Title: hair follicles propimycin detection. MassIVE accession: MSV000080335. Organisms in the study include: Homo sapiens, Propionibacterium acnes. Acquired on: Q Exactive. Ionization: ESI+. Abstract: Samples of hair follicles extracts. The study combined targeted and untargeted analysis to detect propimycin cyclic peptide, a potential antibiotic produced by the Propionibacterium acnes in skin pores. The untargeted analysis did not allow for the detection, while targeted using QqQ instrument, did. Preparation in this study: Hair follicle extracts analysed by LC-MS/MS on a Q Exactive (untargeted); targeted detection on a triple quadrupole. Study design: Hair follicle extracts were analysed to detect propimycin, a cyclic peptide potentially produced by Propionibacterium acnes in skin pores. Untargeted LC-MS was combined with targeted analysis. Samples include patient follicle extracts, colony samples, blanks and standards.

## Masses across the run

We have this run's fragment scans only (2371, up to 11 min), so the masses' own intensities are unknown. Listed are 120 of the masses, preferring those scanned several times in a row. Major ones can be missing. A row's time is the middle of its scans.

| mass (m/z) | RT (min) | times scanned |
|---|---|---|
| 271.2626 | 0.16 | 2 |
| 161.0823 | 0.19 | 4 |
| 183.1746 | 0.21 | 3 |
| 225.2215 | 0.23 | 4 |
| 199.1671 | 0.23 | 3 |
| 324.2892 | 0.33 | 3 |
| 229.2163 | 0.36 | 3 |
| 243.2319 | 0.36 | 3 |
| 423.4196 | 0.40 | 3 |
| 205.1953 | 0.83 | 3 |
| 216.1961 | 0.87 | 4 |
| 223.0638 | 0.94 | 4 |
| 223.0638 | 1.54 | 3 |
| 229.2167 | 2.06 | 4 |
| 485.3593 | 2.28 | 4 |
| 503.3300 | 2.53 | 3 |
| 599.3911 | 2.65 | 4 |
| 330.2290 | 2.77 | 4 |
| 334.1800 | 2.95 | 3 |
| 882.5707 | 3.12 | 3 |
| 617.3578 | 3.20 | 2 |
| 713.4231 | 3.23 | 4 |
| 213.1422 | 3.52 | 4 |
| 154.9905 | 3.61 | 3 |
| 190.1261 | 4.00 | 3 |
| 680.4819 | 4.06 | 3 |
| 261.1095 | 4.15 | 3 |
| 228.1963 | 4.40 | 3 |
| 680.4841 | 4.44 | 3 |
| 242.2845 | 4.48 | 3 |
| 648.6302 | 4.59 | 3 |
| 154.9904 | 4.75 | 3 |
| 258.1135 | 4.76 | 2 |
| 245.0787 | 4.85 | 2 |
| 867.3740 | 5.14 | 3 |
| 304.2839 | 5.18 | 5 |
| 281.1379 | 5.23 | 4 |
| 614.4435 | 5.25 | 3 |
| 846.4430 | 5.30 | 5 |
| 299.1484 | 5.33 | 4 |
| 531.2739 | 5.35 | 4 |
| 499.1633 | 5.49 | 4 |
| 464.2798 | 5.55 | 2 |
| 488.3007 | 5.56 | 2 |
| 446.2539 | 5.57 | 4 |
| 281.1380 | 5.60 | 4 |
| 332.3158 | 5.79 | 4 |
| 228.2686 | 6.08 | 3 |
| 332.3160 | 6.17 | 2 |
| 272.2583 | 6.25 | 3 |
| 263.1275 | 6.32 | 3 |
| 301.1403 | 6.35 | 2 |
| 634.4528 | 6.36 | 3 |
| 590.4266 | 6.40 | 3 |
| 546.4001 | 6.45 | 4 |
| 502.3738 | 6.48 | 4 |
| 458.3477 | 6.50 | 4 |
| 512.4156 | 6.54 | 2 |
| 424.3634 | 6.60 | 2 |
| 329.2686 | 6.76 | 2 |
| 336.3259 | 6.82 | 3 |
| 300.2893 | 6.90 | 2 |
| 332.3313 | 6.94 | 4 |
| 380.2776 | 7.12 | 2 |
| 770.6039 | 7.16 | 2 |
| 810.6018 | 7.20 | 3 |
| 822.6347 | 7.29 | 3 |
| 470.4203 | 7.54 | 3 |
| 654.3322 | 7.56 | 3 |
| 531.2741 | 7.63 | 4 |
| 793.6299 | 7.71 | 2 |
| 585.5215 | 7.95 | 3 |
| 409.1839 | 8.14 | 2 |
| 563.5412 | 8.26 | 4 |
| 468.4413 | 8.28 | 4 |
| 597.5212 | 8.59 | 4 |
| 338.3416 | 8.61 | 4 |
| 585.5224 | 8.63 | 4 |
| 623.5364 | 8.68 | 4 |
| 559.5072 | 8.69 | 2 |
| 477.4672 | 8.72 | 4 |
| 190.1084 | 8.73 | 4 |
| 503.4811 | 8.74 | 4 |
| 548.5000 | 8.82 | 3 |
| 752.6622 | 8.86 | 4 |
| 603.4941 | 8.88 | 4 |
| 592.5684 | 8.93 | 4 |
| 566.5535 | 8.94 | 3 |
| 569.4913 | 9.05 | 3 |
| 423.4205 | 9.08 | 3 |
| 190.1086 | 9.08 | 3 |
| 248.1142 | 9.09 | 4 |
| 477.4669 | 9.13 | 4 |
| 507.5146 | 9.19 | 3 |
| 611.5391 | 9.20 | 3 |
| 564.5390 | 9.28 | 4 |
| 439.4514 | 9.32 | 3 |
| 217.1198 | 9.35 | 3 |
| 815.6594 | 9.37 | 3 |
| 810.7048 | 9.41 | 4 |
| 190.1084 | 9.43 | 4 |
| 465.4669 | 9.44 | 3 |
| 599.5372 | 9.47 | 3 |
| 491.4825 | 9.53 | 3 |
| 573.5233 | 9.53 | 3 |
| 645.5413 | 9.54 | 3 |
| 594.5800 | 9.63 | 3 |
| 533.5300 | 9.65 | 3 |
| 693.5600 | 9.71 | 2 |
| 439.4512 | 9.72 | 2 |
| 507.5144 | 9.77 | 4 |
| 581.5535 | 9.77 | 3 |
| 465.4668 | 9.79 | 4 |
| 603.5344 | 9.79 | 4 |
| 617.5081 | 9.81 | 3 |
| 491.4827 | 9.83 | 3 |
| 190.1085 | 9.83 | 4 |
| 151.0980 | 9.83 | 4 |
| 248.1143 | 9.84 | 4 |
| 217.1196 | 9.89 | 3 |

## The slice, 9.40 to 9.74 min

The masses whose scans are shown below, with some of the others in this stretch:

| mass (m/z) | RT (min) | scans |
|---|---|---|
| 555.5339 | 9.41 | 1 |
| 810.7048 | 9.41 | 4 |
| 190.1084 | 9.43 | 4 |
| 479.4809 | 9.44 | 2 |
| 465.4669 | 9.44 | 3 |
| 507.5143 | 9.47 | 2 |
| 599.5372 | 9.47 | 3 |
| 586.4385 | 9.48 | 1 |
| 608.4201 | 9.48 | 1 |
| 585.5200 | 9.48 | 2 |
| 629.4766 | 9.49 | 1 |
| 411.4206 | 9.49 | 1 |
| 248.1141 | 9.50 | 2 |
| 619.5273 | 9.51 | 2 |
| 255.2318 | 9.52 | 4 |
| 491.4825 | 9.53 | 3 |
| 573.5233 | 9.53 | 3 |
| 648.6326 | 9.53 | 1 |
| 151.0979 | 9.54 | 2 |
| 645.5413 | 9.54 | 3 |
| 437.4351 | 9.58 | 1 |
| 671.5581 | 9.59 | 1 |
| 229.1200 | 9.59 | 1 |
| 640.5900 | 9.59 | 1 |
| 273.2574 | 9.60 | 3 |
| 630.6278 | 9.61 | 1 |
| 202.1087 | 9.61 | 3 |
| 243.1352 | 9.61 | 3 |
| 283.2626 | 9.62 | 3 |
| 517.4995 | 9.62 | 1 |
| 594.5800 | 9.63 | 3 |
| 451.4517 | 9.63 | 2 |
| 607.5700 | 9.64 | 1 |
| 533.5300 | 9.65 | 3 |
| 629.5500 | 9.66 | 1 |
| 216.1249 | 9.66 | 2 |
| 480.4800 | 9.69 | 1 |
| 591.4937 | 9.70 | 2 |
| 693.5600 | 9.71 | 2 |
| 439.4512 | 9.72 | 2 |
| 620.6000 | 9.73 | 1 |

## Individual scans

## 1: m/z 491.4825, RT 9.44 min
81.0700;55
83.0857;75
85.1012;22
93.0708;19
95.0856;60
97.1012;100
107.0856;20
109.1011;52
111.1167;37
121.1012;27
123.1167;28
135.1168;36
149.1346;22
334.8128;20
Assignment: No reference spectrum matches. Formula candidates: C33H63O2+ 0.53. If C33H63O2+: fragments: 111.1167 C8H15+, 109.1011 C8H13+, 107.0856 C8H11+, 97.1012 C7H13+, 95.0856 C7H11+, 93.0708 C7H9+, 85.1012 C6H13+, 83.0857 C6H11+, 81.0700 C6H9+.

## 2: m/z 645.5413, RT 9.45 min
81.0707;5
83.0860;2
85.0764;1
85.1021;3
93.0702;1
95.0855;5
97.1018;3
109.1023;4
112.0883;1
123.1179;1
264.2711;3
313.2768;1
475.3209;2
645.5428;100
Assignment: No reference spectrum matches. Formula: undetermined. By mass alone: 109.1023 C8H13+, 97.1018 C7H13+, 95.0855 C7H11+, 93.0702 C7H9+, 85.1021 C6H13+, 85.0764 C4H9N2+, 83.0860 C6H11+, 81.0707 C6H9+.

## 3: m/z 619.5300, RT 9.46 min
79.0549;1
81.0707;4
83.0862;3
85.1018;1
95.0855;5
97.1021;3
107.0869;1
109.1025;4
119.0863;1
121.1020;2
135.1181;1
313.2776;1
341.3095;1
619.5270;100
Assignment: Tentative composition C39H71O5+.
Peaks: m/z 79.0549 C6H7+ | m/z 81.0707 C6H9+ | m/z 83.0862 C6H11+ | m/z 85.1018 C6H13+ | m/z 95.0855 C7H11+ | m/z 97.1021 C7H13+ | m/z 119.0863 C9H11+ | m/z 619.5270 C39H71O5+ (precursor)

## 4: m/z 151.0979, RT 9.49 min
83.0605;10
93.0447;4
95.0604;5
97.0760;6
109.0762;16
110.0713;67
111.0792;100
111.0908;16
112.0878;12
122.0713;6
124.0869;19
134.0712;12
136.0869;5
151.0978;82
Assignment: The ion is C7H11N4+.
Peaks: m/z 83.0605 C4H7N2+ loss of C3H4N2 | m/z 93.0447 C5H5N2+ loss of C2H6N2 | m/z 95.0604 C5H7N2+ loss of C2H4N2 | m/z 97.0760 C5H9N2+ loss of C2H2N2 | m/z 109.0762 C6H9N2+ loss of CH2N2 | m/z 110.0713 C5H8N3+ loss of C2H3N | m/z 111.0908 C6H11N2+ loss of CN2 | m/z 112.0878 C5H10N3+ loss of C2HN | m/z 122.0713 C6H8N3+ loss of CH3N | m/z 124.0869 C6H10N3+ loss of HCN | m/z 134.0712 C7H8N3+ loss of NH3 | m/z 151.0978 C7H11N4+ (precursor)

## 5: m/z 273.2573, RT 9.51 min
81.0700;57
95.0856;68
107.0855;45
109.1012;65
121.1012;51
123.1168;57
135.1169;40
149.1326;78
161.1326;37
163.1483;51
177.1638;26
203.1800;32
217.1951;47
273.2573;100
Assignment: The ion is C20H33+.
Peaks: m/z 81.0700 C6H9+ loss of C14H24 | m/z 95.0856 C7H11+ loss of C13H22 | m/z 107.0855 C8H11+ loss of C12H22 | m/z 109.1012 C8H13+ loss of C12H20 | m/z 149.1326 C11H17+ loss of C9H16 | m/z 161.1326 C12H17+ loss of C8H16 | m/z 163.1483 C12H19+ loss of C8H14 | m/z 177.1638 C13H21+ loss of C7H12 | m/z 203.1800 C15H23+ loss of C5H10 | m/z 217.1951 C16H25+ loss of C4H8 | m/z 273.2573 C20H33+ (precursor)

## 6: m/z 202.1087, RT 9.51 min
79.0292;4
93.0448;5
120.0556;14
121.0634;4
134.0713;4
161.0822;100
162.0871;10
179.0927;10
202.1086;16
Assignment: The ion is C10H12N5+.
Peaks: m/z 93.0448 C5H5N2+ loss of C5H7N3 | m/z 120.0556 C6H6N3+ loss of C4H6N2 | m/z 161.0822 C8H9N4+ loss of C2H3N | m/z 202.1086 C10H12N5+ (precursor)

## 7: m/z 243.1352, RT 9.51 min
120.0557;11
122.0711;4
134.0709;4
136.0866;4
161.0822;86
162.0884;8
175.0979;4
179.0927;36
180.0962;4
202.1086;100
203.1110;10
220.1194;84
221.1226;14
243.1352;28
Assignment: The ion is C12H15N6+. Another ion of the same compound would help confirm this.
Peaks: m/z 120.0557 C6H6N3+ loss of C6H9N3 | m/z 122.0711 C6H8N3+ loss of C6H7N3 | m/z 134.0709 C7H8N3+ loss of C5H7N3 | m/z 136.0866 C7H10N3+ loss of C5H5N3 | m/z 161.0822 C8H9N4+ loss of C4H6N2 | m/z 175.0979 C9H11N4+ loss of C3H4N2 | m/z 202.1086 C10H12N5+ loss of C2H3N | m/z 243.1352 C12H15N6+ (precursor)

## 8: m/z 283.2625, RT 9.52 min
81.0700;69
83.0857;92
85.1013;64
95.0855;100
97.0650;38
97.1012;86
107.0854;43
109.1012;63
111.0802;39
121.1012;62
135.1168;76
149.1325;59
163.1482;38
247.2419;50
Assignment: The ion is C18H35O2+.
Peaks: m/z 81.0700 C6H9+ | m/z 83.0857 C6H11+ | m/z 85.1013 C6H13+ loss of C12H22O2 | m/z 95.0855 C7H11+ loss of C11H24O2 | m/z 97.0650 C6H9O+ loss of C12H26O | m/z 97.1012 C7H13+ loss of C11H22O2 | m/z 107.0854 C8H11+ | m/z 109.1012 C8H13+ loss of C10H22O2 | m/z 111.0802 C7H11O+ loss of C11H24O | m/z 149.1325 C11H17+ | m/z 247.2419 C18H31+ loss of 2 H2O

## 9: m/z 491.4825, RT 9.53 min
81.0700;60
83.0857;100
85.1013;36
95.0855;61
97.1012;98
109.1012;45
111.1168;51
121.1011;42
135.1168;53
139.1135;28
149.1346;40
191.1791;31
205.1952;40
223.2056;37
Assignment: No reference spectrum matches. Formula candidates: C33H63O2+ 0.52. If C33H63O2+: fragment formulas: 223.2056 C15H27O+, 205.1952 C15H25+, 191.1791 C14H23+, 111.1168 C8H15+, 109.1012 C8H13+, 97.1012 C7H13+, 95.0855 C7H11+, 85.1013 C6H13+, 83.0857 C6H11+, 81.0700 C6H9+.

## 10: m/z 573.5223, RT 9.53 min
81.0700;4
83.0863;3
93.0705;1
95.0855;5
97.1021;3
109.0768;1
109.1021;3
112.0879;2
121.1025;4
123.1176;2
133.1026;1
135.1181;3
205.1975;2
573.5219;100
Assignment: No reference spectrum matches. Formula: undetermined. By mass alone: 109.1021 C8H13+, 109.0768 C6H9N2+, 97.1021 C7H13+, 95.0855 C7H11+, 93.0705 C7H9+, 83.0863 C6H11+, 81.0700 C6H9+.

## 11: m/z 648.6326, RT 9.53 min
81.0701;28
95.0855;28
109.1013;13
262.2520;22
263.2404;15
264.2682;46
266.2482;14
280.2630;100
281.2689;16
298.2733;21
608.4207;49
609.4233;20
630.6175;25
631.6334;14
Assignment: Tentatively the lipid Cer 42:2;O2 (C42H81NO3, [M+H]+).
Peaks: m/z 81.0701 C6H9+ | m/z 95.0855 C7H11+ | m/z 109.1013 C8H13+ | m/z 262.2520 C18H32N+ | m/z 264.2682 C18H34N+ | m/z 266.2482 C17H32NO+ | m/z 280.2630 C18H34NO+ | m/z 298.2733 C18H36NO2+ | m/z 630.6175 C42H80NO2+ loss of H2O

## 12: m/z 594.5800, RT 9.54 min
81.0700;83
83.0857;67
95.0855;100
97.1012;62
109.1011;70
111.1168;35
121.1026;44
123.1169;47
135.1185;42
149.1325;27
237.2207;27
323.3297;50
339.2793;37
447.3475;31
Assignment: Tentative composition C38H76NO3+. This scan alone may not settle the call.
Peaks: m/z 81.0700 C6H9+ | m/z 83.0857 C6H11+ | m/z 95.0855 C7H11+ | m/z 97.1012 C7H13+ | m/z 109.1011 C8H13+ | m/z 111.1168 C8H15+ | m/z 149.1325 C11H17+ | m/z 237.2207 C16H29O+ | m/z 323.3297 C22H43O+

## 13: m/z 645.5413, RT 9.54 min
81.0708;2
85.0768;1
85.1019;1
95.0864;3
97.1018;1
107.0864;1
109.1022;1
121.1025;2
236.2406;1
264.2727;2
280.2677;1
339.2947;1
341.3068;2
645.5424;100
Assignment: Tentative composition C39H74NaO5+.
Peaks: m/z 81.0708 C6H9+ | m/z 85.1019 C6H13+ | m/z 95.0864 C7H11+ | m/z 97.1018 C7H13+ | m/z 107.0864 C8H11+ | m/z 109.1022 C8H13+ | m/z 341.3068 C21H41O3+ | m/z 645.5424 C39H74NaO5+ (precursor)

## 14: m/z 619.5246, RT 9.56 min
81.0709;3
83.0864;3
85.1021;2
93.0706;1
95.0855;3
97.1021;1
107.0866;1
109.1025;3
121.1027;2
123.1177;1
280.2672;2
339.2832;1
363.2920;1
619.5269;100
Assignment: Tentative composition C37H72NaO5+.
Peaks: m/z 81.0709 C6H9+ | m/z 83.0864 C6H11+ | m/z 85.1021 C6H13+ | m/z 93.0706 C7H9+ | m/z 95.0855 C7H11+ | m/z 97.1021 C7H13+ | m/z 107.0866 C8H11+ | m/z 619.5269 C37H72NaO5+ (precursor)

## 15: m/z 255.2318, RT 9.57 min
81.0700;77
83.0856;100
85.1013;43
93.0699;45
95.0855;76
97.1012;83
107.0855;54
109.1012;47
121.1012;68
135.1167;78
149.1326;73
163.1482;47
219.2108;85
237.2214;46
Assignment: The ion is C16H31O2+. Class: Fatty Acyls.
Peaks: m/z 81.0700 C6H9+ loss of C10H22O2 | m/z 83.0856 C6H11+ loss of C10H20O2 | m/z 85.1013 C6H13+ loss of C10H18O2 | m/z 93.0699 C7H9+ | m/z 95.0855 C7H11+ loss of C9H20O2 | m/z 97.1012 C7H13+ loss of C9H18O2 | m/z 107.0855 C8H11+ | m/z 109.1012 C8H13+ loss of C8H18O2 | m/z 219.2108 C16H27+ loss of 2 H2O | m/z 237.2214 C16H29O+ loss of H2O

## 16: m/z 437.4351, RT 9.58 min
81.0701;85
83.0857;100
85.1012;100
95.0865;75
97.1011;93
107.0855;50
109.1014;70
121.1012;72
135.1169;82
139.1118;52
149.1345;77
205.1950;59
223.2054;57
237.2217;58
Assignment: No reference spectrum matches. Formula candidates: C29H57O2+ 0.61. If right, neutral C29H56O2, [M+H]+. If C29H57O2+: fragment formulas: 237.2217 C16H29O+, 223.2054 C15H27O+, 205.1950 C15H25+, 139.1118 C9H15O+, 109.1014 C8H13+, 107.0855 C8H11+, 97.1011 C7H13+, 95.0865 C7H11+, 85.1012 C6H13+, 83.0857 C6H11+, 81.0701 C6H9+.

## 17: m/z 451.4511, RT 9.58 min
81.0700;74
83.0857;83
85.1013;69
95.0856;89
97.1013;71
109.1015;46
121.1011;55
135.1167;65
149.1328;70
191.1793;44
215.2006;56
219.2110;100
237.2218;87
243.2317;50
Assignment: Tentative composition C30H59O2+.
Peaks: m/z 81.0700 C6H9+ | m/z 83.0857 C6H11+ | m/z 85.1013 C6H13+ | m/z 95.0856 C7H11+ | m/z 97.1013 C7H13+ | m/z 109.1015 C8H13+ | m/z 149.1328 C11H17+ | m/z 191.1793 C14H23+ | m/z 215.2006 C13H27O2+ | m/z 219.2110 C16H27+ | m/z 237.2218 C16H29O+ | m/z 243.2317 C15H31O2+

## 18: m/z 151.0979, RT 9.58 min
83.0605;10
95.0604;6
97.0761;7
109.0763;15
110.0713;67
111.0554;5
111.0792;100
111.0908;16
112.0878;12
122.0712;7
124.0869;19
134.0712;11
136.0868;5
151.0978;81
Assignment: The ion is C7H11N4+.
Peaks: m/z 83.0605 C4H7N2+ loss of C3H4N2 | m/z 95.0604 C5H7N2+ loss of C2H4N2 | m/z 97.0761 C5H9N2+ loss of C2H2N2 | m/z 109.0763 C6H9N2+ loss of CH2N2 | m/z 110.0713 C5H8N3+ loss of C2H3N | m/z 111.0908 C6H11N2+ loss of CN2 | m/z 112.0878 C5H10N3+ loss of C2HN | m/z 122.0712 C6H8N3+ loss of CH3N | m/z 124.0869 C6H10N3+ loss of HCN | m/z 134.0712 C7H8N3+ loss of NH3 | m/z 151.0978 C7H11N4+ (precursor)

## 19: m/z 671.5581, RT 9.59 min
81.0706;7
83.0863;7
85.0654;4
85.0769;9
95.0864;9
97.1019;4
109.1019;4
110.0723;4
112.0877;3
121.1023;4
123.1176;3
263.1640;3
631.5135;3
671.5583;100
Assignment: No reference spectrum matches. Formula candidates: C38H75N2O7+ 0.20. By mass alone: 109.1019 C8H13+, 97.1019 C7H13+, 95.0864 C7H11+, 85.0769 C4H9N2+, 85.0654 C5H9O+, 83.0863 C6H11+, 81.0706 C6H9+.

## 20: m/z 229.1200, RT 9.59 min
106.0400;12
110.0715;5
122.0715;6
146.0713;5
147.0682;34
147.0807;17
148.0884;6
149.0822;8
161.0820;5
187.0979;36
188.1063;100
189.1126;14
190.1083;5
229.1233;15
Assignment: Tentative composition C11H13N6+.
Peaks: m/z 106.0400 C5H4N3+ loss of C6H9N3 | m/z 110.0715 C5H8N3+ loss of C6H5N3 | m/z 122.0715 C6H8N3+ loss of C5H5N3 | m/z 146.0713 C8H8N3+ loss of C3H5N3 | m/z 149.0822 C7H9N4+ loss of C4H4N2 | m/z 161.0820 C8H9N4+ loss of C3H4N2 | m/z 187.0979 C10H11N4+ loss of CH2N2 | m/z 188.1063 C10H12N4+•

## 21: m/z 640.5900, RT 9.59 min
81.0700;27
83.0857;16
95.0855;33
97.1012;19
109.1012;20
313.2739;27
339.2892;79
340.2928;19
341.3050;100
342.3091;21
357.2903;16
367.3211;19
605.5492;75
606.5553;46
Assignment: Fragments are those of a diacylglycerol. Mass fits DG 18:0_18:1, C39H74O5, as [M+NH4]+.
Peaks: m/z 81.0700 C6H9+ | m/z 83.0857 C6H11+ | m/z 95.0855 C7H11+ | m/z 97.1012 C7H13+ | m/z 109.1012 C8H13+ | m/z 313.2739 C19H37O3+ | m/z 339.2892 C21H39O3+ | m/z 341.3050 C21H41O3+ | m/z 367.3211 C23H43O3+ | m/z 605.5492 C39H73O4+ loss of H2O + NH3

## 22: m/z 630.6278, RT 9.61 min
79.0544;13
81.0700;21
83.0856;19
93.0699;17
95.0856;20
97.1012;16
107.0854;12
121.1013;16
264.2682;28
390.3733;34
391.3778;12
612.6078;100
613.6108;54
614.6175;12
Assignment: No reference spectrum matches. Formula: undetermined. By mass alone: 107.0854 C8H11+, 97.1012 C7H13+, 95.0856 C7H11+, 93.0699 C7H9+, 83.0856 C6H11+, 81.0700 C6H9+, 79.0544 C6H7+.

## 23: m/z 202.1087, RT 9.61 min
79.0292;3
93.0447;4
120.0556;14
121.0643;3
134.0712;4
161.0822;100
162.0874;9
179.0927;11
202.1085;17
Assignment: The ion is C10H12N5+.
Peaks: m/z 93.0447 C5H5N2+ loss of C5H7N3 | m/z 120.0556 C6H6N3+ loss of C4H6N2 | m/z 134.0712 C7H8N3+ loss of C3H4N2 | m/z 161.0822 C8H9N4+ loss of C2H3N | m/z 202.1085 C10H12N5+ (precursor)

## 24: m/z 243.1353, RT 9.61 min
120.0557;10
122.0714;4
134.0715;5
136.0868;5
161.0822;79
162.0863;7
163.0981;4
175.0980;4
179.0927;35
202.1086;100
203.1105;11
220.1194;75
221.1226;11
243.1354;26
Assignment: The ion is C12H15N6+. Another ion of the same compound would help confirm this.
Peaks: m/z 120.0557 C6H6N3+ loss of C6H9N3 | m/z 134.0715 C7H8N3+ loss of C5H7N3 | m/z 136.0868 C7H10N3+ loss of C5H5N3 | m/z 161.0822 C8H9N4+ loss of C4H6N2 | m/z 175.0980 C9H11N4+ loss of C3H4N2 | m/z 202.1086 C10H12N5+ loss of C2H3N | m/z 243.1354 C12H15N6+ (precursor)

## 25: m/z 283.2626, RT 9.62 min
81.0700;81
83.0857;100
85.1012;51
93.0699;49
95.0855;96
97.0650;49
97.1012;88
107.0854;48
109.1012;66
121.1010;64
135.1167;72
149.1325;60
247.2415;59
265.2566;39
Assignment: The ion is C18H35O2+.
Peaks: m/z 81.0700 C6H9+ | m/z 83.0857 C6H11+ | m/z 85.1012 C6H13+ loss of C12H22O2 | m/z 93.0699 C7H9+ | m/z 95.0855 C7H11+ loss of C11H24O2 | m/z 97.0650 C6H9O+ loss of C12H26O | m/z 97.1012 C7H13+ loss of C11H22O2 | m/z 107.0854 C8H11+ | m/z 109.1012 C8H13+ loss of C10H22O2 | m/z 149.1325 C11H17+ | m/z 247.2415 C18H31+ loss of 2 H2O

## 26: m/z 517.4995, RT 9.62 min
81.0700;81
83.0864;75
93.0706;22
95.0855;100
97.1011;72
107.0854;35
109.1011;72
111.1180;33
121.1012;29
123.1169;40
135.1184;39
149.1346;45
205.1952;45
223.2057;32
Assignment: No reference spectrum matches. Formula candidates: C35H65O2+ 0.38. By mass alone: 109.1011 C8H13+, 107.0854 C8H11+, 97.1011 C7H13+, 95.0855 C7H11+, 93.0706 C7H9+, 83.0864 C6H11+, 81.0700 C6H9+.

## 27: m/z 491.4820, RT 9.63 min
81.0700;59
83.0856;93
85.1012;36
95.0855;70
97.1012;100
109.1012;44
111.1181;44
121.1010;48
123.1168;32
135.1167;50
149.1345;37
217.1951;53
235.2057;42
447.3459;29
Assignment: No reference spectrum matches. Formula candidates: C33H63O2+ 0.59. If C33H63O2+: peaks explained: 235.2057 C16H27O+, 217.1951 C16H25+, 109.1012 C8H13+, 97.1012 C7H13+, 95.0855 C7H11+, 85.1012 C6H13+, 83.0856 C6H11+, 81.0700 C6H9+.

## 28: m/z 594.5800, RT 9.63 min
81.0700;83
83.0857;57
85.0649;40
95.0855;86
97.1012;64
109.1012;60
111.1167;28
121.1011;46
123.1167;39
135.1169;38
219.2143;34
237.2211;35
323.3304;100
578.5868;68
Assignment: Tentative composition C38H76NO3+. This scan alone may not settle the call.
Peaks: m/z 81.0700 C6H9+ | m/z 83.0857 C6H11+ | m/z 85.0649 C5H9O+ | m/z 95.0855 C7H11+ | m/z 97.1012 C7H13+ | m/z 109.1012 C8H13+ | m/z 111.1167 C8H15+ | m/z 237.2211 C16H29O+ | m/z 323.3304 C22H43O+

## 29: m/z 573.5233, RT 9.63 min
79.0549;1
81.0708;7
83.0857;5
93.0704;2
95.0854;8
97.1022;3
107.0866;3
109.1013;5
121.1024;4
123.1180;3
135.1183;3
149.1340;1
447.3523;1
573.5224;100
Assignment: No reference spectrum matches. Formula candidates: C38H69O3+ 0.68. If right, neutral C38H68O3, [M+H]+. If C38H69O3+: peaks explained: 109.1013 C8H13+, 107.0866 C8H11+, 97.1022 C7H13+, 95.0854 C7H11+, 93.0704 C7H9+, 83.0857 C6H11+, 81.0708 C6H9+, 79.0549 C6H7+.

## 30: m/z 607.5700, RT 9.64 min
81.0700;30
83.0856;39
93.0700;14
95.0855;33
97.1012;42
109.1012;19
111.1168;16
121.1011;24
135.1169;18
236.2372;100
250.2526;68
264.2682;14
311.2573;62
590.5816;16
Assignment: Tentative composition C39H75O4+. This scan alone may not settle the call.
Peaks: m/z 81.0700 C6H9+ | m/z 83.0856 C6H11+ | m/z 93.0700 C7H9+ | m/z 95.0855 C7H11+ | m/z 97.1012 C7H13+ | m/z 109.1012 C8H13+ | m/z 111.1168 C8H15+ | m/z 311.2573 C19H35O3+

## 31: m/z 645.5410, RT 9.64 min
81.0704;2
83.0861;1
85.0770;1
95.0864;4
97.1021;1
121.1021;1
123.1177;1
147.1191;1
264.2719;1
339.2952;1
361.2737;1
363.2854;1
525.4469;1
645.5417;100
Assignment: Comes out with scan 21, and the two masses fit one molecule, C39H74O5, as [M+NH4]+ there and [M+Na]+ here. The ion is then C39H74NaO5+.
Peaks: m/z 81.0704 C6H9+ | m/z 83.0861 C6H11+ | m/z 95.0864 C7H11+ | m/z 97.1021 C7H13+ | m/z 361.2737 C21H38NaO3+ | m/z 363.2854 C21H40NaO3+ | m/z 525.4469 C30H62NaO5+ loss of C9H12 | m/z 645.5417 C39H74NaO5+ (precursor)

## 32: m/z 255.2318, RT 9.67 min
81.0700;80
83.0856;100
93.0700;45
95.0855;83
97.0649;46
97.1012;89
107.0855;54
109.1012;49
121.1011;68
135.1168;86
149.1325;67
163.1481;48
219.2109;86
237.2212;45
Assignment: The ion is C16H31O2+. Class: Fatty Acyls.
Peaks: m/z 81.0700 C6H9+ loss of C10H22O2 | m/z 83.0856 C6H11+ loss of C10H20O2 | m/z 93.0700 C7H9+ | m/z 95.0855 C7H11+ loss of C9H20O2 | m/z 97.0649 C6H9O+ loss of C10H22O | m/z 97.1012 C7H13+ loss of C9H18O2 | m/z 107.0855 C8H11+ | m/z 109.1012 C8H13+ loss of C8H18O2 | m/z 219.2109 C16H27+ loss of 2 H2O | m/z 237.2212 C16H29O+ loss of H2O

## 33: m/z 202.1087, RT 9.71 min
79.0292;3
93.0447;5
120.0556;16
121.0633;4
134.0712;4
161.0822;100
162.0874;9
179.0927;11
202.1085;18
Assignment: The ion is C10H12N5+.
Peaks: m/z 93.0447 C5H5N2+ loss of C5H7N3 | m/z 120.0556 C6H6N3+ loss of C4H6N2 | m/z 134.0712 C7H8N3+ loss of C3H4N2 | m/z 161.0822 C8H9N4+ loss of C2H3N | m/z 202.1085 C10H12N5+ (precursor)

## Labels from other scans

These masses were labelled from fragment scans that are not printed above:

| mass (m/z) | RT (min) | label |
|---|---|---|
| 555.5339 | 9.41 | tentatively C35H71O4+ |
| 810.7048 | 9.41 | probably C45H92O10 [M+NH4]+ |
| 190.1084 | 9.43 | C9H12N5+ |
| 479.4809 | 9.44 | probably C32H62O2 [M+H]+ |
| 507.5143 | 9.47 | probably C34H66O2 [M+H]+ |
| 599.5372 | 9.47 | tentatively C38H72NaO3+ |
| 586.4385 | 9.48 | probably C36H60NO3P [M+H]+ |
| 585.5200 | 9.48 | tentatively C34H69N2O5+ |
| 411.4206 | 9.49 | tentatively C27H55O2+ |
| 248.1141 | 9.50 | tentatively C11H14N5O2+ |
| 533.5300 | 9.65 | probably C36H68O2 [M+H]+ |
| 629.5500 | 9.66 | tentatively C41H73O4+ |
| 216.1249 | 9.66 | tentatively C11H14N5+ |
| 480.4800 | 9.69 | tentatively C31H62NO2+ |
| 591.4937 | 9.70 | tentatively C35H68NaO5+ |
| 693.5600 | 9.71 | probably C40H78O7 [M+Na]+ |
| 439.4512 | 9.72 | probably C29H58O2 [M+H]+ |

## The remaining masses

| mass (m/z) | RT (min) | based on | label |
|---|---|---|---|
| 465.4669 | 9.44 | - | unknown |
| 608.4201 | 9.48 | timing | probably [M+Na]+ of the molecule that gives 586.4385 (C36H60NO3P) |
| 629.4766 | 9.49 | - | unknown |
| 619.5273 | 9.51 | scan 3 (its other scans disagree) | tentatively C39H71O5+ |
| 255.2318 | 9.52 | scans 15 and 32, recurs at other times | C16H31O2+ (perhaps background, or a peak's tail) |
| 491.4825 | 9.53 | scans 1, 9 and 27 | unknown |
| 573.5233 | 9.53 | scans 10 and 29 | unknown |
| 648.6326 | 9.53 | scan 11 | tentatively Cer 42:2;O2, C42H81NO3 [M+H]+ |
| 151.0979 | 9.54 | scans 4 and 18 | C7H11N4+ |
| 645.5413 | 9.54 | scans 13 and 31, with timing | probably [M+Na]+ of the molecule that gives 640.5900 (DG 18:0_18:1) |
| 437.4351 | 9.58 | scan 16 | unknown |
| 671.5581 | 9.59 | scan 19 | unknown |
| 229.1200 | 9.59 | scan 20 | tentatively C11H13N6+ |
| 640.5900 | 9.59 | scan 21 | DG 18:0_18:1, C39H74O5 [M+NH4]+ |
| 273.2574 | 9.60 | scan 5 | C20H33+ |
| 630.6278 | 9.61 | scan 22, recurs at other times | unknown (perhaps background, or a peak's tail) |
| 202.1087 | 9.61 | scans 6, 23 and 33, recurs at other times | C10H12N5+ (perhaps background, or a peak's tail) |
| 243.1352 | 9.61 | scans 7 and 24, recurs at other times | probably C12H15N6+ (perhaps background, or a peak's tail) |
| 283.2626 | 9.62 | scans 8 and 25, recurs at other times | C18H35O2+ (perhaps background, or a peak's tail) |
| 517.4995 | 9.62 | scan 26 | unknown |
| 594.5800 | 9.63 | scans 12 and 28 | tentatively C38H76NO3+ |
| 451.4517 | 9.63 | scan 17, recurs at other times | tentatively C30H59O2+ (perhaps background, or a peak's tail) |
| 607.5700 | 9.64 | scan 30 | tentatively C39H75O4+ |
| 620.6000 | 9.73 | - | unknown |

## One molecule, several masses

- At 9.48 min, 2 masses probably come from one molecule, C36H60NO3P: 586.4385 [M+H]+ and 608.4201 [M+Na]+.
- At 9.59 min, 2 masses probably come from one molecule, DG 18:0_18:1 (C39H74O5): 640.5900 [M+NH4]+ and 645.5413 [M+Na]+.